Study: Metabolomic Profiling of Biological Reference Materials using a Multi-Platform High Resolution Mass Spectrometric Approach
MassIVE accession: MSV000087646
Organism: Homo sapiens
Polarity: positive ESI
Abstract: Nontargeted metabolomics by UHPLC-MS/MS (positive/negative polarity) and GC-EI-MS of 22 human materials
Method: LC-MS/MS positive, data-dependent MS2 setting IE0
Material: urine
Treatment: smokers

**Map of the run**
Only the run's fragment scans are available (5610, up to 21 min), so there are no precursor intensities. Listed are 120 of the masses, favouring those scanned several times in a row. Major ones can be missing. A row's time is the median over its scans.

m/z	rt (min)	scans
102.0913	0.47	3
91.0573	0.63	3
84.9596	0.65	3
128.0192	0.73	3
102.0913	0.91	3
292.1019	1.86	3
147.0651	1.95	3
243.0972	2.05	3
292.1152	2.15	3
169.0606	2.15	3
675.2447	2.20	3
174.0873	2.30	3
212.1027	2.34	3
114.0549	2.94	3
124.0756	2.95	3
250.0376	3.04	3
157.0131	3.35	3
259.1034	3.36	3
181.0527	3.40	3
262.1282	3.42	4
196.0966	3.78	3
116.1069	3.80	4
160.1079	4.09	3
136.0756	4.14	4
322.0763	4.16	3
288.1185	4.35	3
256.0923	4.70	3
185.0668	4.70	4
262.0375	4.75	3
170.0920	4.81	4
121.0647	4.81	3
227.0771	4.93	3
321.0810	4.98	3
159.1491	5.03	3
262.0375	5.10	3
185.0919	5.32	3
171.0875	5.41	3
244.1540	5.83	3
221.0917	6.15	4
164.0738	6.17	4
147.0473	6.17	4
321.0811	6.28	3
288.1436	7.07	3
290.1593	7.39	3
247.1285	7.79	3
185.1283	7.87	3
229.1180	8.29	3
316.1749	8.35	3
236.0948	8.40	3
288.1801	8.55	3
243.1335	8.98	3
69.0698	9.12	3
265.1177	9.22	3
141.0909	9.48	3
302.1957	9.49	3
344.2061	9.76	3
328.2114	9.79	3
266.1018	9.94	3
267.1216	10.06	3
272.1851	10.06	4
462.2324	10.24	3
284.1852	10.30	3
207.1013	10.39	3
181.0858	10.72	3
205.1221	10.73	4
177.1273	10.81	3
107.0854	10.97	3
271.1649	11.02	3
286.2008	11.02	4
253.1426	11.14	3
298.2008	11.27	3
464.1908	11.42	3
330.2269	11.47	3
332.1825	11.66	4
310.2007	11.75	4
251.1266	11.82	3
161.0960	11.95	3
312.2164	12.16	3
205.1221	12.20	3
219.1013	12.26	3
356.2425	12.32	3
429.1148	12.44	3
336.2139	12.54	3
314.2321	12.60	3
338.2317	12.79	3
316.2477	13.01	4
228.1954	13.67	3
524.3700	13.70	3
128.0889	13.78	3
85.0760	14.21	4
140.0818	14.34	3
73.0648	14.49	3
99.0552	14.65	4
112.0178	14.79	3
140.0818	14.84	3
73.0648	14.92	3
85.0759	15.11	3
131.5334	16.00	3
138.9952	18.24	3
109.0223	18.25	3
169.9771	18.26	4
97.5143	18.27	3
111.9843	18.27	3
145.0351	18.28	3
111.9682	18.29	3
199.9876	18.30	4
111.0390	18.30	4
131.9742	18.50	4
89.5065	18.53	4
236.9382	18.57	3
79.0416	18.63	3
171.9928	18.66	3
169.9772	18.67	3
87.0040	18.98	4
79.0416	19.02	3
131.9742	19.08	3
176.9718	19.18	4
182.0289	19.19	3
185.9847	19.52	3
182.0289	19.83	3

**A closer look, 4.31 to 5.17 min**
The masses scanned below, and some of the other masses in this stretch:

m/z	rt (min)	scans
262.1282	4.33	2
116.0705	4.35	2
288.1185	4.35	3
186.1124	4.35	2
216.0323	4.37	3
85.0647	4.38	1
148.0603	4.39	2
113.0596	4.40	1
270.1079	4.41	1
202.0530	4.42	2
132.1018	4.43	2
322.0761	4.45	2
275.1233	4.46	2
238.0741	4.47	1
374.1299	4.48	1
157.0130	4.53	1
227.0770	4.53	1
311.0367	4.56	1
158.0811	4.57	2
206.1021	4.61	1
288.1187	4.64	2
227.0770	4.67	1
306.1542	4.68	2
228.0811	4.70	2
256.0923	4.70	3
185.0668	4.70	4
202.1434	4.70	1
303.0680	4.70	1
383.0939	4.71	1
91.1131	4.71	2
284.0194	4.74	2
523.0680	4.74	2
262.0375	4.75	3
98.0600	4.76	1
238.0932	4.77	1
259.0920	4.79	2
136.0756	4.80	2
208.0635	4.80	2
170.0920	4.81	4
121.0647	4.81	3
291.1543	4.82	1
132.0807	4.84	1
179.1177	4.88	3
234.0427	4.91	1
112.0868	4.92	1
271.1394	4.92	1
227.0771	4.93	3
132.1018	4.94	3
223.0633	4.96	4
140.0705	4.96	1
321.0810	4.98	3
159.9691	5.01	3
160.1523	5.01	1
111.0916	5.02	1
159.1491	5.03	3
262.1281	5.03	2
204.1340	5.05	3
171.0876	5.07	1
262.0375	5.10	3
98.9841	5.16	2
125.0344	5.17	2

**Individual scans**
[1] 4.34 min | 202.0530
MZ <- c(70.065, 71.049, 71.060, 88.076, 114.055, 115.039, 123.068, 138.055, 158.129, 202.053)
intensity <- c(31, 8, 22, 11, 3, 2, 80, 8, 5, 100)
Ion C8H12NO3S+, likely [M+H]+ of C8H11NO3S; structure open.

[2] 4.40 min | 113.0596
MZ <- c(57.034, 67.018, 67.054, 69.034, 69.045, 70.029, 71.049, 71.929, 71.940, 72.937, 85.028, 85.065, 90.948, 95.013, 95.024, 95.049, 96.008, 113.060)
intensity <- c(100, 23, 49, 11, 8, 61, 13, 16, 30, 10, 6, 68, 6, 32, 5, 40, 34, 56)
Ion formula C6H9O2+; adduct and structure open.

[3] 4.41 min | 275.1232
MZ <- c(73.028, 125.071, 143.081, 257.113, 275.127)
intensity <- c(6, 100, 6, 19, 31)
Ion C11H19N2O6+, likely [M+H]+ of C11H18N2O6; structure open.

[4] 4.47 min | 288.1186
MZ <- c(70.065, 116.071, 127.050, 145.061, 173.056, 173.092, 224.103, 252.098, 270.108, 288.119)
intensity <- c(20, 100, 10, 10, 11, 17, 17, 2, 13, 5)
Ion C11H18N3O6+, likely [M+H]+ of C11H17N3O6; structure open.
Ranked candidates for C11H17N3O6 [M+H]+:
  Asp-Gly-Pro, NC(CC(=O)O)C(=O)NCC(=O)N1CCCC1C(=O)O, p=27%
  NC(CC(=O)NCC(=O)N1CCCC1C(=O)O)C(=O)O (in silico), p=9%
  none of these, p=64%

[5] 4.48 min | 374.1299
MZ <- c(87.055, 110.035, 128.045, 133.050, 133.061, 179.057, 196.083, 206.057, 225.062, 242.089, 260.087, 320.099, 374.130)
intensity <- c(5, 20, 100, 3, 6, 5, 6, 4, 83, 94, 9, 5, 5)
Ion C13H20N5O8+, likely [M+H]+ of C13H19N5O8; structure open.
Ranked candidates for C13H19N5O8 [M+H]+:
  NC(=O)CC(NC(=O)c1ncn(C2OC(CO)C(O)C2O)c1N)C(=O)O (in silico), p=20%
  Nc1c(C(=O)NC(=O)CC(N)C(=O)O)ncn1C1OC(CO)C(O)C1O (in silico), p=3%
  none of these, p=77%

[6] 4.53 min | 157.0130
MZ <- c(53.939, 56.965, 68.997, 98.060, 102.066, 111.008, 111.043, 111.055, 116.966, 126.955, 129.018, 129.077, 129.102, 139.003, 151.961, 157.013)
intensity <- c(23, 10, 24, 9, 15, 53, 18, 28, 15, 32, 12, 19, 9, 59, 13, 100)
Losses from the precursor: H2O to 139.003, CO to 129.018, CH2O2 to 111.008. Fragments with one fitting formula: 129.018 C5H5O4+, 111.008 C5H3O3+.

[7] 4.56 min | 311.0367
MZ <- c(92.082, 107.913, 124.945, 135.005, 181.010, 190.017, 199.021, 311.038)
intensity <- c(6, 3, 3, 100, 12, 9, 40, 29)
Losses from the precursor: C6H8O6 to 135.005. Formula candidates: C11H12NaO9+, score 0.38.

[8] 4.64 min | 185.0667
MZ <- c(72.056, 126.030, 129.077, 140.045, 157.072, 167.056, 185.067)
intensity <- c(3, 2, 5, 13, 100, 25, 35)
Ion formula C6H9N4O3+; adduct and structure open. May be an in-source fragment.

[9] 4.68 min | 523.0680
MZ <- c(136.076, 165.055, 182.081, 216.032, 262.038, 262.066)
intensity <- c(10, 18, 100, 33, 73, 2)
Ion formula C18H23N2O12S2+; adduct and structure open.

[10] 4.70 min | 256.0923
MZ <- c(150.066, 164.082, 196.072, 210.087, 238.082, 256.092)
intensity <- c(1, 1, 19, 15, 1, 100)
Ion C10H14N3O5+, likely [M+H]+ of C10H13N3O5; structure open.

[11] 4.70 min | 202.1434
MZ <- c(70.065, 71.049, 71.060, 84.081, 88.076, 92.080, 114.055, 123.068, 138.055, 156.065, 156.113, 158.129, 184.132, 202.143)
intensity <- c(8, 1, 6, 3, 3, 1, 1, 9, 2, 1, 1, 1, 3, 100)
Ion formula C10H20NO3+; adduct and structure open.

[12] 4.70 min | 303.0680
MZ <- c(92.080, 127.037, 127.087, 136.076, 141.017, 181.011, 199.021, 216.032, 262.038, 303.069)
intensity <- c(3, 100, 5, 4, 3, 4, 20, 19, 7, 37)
Losses from the precursor: C6H8O6 to 127.037.

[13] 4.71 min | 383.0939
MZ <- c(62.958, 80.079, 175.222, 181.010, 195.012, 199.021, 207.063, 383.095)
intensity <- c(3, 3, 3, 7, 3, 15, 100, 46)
Losses from the precursor: C6H8O6 to 207.063. Best ion formula, uncertain: C15H20NaO10+.

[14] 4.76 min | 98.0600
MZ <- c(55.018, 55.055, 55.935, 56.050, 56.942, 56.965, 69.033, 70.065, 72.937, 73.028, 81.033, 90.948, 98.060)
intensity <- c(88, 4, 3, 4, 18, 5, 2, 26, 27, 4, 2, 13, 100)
Ion formula C5H8NO+; adduct and structure open.
Ranked candidates:
  2-azabicyclo[2.1.1]hexan-3-one, O=C1NC2CC1C2 as [M+H]+, p=4%
  5-(hydroxymethyl)pyrrolidin-2-one, O=C1CCC(CO)N1 as [M+H-H2O]+, p=3%
  3,4-dihydro-1H-pyridin-2-one, O=C1CCC=CN1 as [M+H]+, p=3%
  none of these, p=90%

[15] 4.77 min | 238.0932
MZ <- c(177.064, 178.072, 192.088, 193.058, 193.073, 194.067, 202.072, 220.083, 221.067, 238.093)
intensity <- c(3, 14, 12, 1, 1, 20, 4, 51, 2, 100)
[M+H]+ of Biopterin (C9H11N5O3); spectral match. O=c1nc(N)[nH]c2ncc(C(O)C(C)O)nc12 Stereochemistry is not determined.

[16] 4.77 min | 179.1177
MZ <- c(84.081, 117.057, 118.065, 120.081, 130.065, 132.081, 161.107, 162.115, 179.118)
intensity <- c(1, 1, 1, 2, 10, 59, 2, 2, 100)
Ion formula C10H15N2O+; adduct and structure open.

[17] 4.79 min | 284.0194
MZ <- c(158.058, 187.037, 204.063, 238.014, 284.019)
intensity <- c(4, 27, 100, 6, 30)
Ion C9H11NNaO6S+, likely [M+Na]+ of C9H11NO6S; structure open.
Ranked candidates for C9H11NO6S [M+Na]+:
  tyrosine O-sulfate, NC(Cc1ccc(OS(=O)(=O)O)cc1)C(=O)O, p=21%
  N-sulfotyrosine, O=C(O)C(Cc1ccc(O)cc1)NS(=O)(=O)O, p=5%
  none of these, p=74%

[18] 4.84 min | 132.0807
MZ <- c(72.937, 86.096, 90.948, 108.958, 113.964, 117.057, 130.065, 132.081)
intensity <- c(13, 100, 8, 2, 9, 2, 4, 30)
Best ion formula, uncertain: C9H10N+. May be an in-source fragment. Much of the strong signal is not assigned to this ion.

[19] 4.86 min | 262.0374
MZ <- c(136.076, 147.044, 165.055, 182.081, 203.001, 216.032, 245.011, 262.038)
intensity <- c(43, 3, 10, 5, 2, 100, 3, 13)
Appears at about the same time as scan 17, and the two masses fit one molecule, C9H11NO6S, as [M+Na]+ there and [M+H]+ here. Losses from the precursor: CH2O2 to 216.032. Likely tyrosine O-sulfate, NC(Cc1ccc(OS(=O)(=O)O)cc1)C(=O)O (C9H11NO6S, [M+H]+). Class: Carboxylic acids and derivatives.
Ranked candidates for C9H11NO6S [M+H]+:
  tyrosine O-sulfate, NC(Cc1ccc(OS(=O)(=O)O)cc1)C(=O)O, p=77%
  none of these, p=23%

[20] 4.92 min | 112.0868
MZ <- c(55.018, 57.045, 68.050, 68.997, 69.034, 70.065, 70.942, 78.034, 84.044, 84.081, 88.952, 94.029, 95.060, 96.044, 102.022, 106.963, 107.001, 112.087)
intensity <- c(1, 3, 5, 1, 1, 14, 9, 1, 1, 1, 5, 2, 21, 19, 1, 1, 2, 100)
Losses from the precursor: NH3 to 95.060. Ion C5H10N3+, likely [M+H]+ of C5H9N3; structure open.
Ranked candidates for C5H9N3 [M+H]+:
  2,5-dihydropyrrole-1-carboximidamide, N=C(N)N1CC=CC1, p=20%
  5-imino-3,4-dihydro-2H-pyridin-6-amine, N=C1CCCN=C1N, p=6%
  6-methyl-4,5-dihydropyrimidin-2-amine, CC1=NC(N)=NCC1, p=5%
  none of these, p=69%

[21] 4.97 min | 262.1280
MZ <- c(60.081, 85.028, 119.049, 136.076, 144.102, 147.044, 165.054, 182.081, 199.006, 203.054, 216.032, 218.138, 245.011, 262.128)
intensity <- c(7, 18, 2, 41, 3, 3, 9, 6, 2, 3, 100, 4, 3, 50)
Ion formula C11H20NO6+; adduct and structure open.

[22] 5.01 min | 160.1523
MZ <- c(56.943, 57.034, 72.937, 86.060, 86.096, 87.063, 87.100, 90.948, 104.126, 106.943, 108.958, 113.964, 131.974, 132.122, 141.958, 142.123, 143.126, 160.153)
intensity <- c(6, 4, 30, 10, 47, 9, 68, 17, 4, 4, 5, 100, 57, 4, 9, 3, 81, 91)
Losses from the precursor: NH3 to 143.126. Ion formula C8H19N2O+; adduct and structure open. What was isolated is the M+1 isotope of that ion.

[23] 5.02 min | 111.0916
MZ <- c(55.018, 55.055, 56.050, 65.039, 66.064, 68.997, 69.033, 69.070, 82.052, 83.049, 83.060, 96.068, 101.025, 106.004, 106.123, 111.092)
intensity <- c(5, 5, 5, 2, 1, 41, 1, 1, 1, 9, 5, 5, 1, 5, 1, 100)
Losses from the precursor: C2H4 to 83.060. Ion formula C6H11N2+; adduct and structure open.

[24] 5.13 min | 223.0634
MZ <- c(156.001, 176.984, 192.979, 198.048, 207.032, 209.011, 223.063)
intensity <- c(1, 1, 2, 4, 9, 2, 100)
Reads as siloxane background ion. A better scan would help confirm this.

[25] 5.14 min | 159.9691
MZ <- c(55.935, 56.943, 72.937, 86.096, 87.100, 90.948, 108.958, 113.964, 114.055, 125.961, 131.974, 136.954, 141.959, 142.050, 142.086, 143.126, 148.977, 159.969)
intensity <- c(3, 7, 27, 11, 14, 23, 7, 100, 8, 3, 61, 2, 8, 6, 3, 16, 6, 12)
Reads as inorganic or metal-containing ion.

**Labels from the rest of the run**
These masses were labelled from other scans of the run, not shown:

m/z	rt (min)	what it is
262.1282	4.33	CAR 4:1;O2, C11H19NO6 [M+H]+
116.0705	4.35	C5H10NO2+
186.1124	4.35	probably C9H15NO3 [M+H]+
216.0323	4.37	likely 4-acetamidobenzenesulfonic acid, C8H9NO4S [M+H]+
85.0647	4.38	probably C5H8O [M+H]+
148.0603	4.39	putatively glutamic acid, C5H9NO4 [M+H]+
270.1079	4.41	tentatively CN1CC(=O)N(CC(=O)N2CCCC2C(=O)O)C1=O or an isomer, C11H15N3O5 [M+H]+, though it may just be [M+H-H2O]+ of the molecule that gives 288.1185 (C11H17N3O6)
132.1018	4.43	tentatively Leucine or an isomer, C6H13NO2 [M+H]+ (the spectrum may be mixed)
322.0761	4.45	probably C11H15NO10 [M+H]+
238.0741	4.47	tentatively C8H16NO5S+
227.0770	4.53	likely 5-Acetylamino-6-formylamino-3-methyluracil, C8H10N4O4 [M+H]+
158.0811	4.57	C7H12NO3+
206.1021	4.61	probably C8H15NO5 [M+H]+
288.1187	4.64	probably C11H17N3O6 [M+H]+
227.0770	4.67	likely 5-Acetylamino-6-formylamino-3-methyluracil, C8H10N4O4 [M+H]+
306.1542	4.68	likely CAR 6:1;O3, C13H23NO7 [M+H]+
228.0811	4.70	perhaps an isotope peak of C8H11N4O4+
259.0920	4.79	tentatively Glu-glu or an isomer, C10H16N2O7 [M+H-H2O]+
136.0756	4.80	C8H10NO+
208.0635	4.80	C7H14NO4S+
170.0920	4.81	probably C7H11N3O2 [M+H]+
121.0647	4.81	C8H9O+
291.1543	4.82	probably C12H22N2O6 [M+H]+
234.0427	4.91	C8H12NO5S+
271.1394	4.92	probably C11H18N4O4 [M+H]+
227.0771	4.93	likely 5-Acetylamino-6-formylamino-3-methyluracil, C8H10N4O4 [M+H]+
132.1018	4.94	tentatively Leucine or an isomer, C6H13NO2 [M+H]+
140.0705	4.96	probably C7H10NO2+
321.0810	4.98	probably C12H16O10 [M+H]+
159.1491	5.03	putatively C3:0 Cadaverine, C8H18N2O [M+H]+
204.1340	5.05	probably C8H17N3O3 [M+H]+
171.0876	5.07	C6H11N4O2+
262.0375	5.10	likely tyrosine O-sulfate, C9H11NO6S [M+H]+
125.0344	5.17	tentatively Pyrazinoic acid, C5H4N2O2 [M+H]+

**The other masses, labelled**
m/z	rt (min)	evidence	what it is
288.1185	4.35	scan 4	probably C11H17N3O6 [M+H]+
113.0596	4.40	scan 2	C6H9O2+
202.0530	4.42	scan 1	probably C8H11NO3S [M+H]+
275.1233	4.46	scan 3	probably C11H18N2O6 [M+H]+
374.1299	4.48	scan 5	probably C13H19N5O8 [M+H]+
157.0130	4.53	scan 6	unassigned
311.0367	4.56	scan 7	unassigned
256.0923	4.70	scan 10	probably C10H13N3O5 [M+H]+
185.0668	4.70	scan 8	C6H9N4O3+
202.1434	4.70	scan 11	C10H20NO3+
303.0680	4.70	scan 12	unassigned
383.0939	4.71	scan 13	tentatively C15H20NaO10+
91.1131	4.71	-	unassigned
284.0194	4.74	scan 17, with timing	probably [M+Na]+ of the molecule that gives 262.0375 (likely tyrosine O-sulfate)
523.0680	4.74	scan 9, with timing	probably [2M+H]+ of the molecule that gives 262.0375 (likely tyrosine O-sulfate)
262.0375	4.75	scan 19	likely tyrosine O-sulfate, C9H11NO6S [M+H]+
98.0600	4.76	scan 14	C5H8NO+
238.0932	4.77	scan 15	putatively Biopterin, C9H11N5O3 [M+H]+
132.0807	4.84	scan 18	tentatively C9H10N+ (the spectrum may be mixed)
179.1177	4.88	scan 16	C10H15N2O+
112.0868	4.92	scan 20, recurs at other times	probably C5H9N3 [M+H]+ (perhaps background, or a peak's tail)
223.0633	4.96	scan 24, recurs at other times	probably a siloxane background ion (perhaps background, or a peak's tail)
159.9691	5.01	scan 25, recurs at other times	probably an inorganic or metal-containing ion (perhaps background, or a peak's tail)
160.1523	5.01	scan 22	perhaps an isotope peak of C8H19N2O+
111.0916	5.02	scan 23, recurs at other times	probably C6H11N2+ (perhaps background, or a peak's tail)
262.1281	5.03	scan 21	probably C11H20NO6+
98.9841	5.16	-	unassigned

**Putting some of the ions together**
- At 4.75 min, 3 masses probably come from one molecule, likely tyrosine O-sulfate (C9H11NO6S): 262.0375 [M+H]+, 284.0194 [M+Na]+ and 523.0680 [2M+H]+.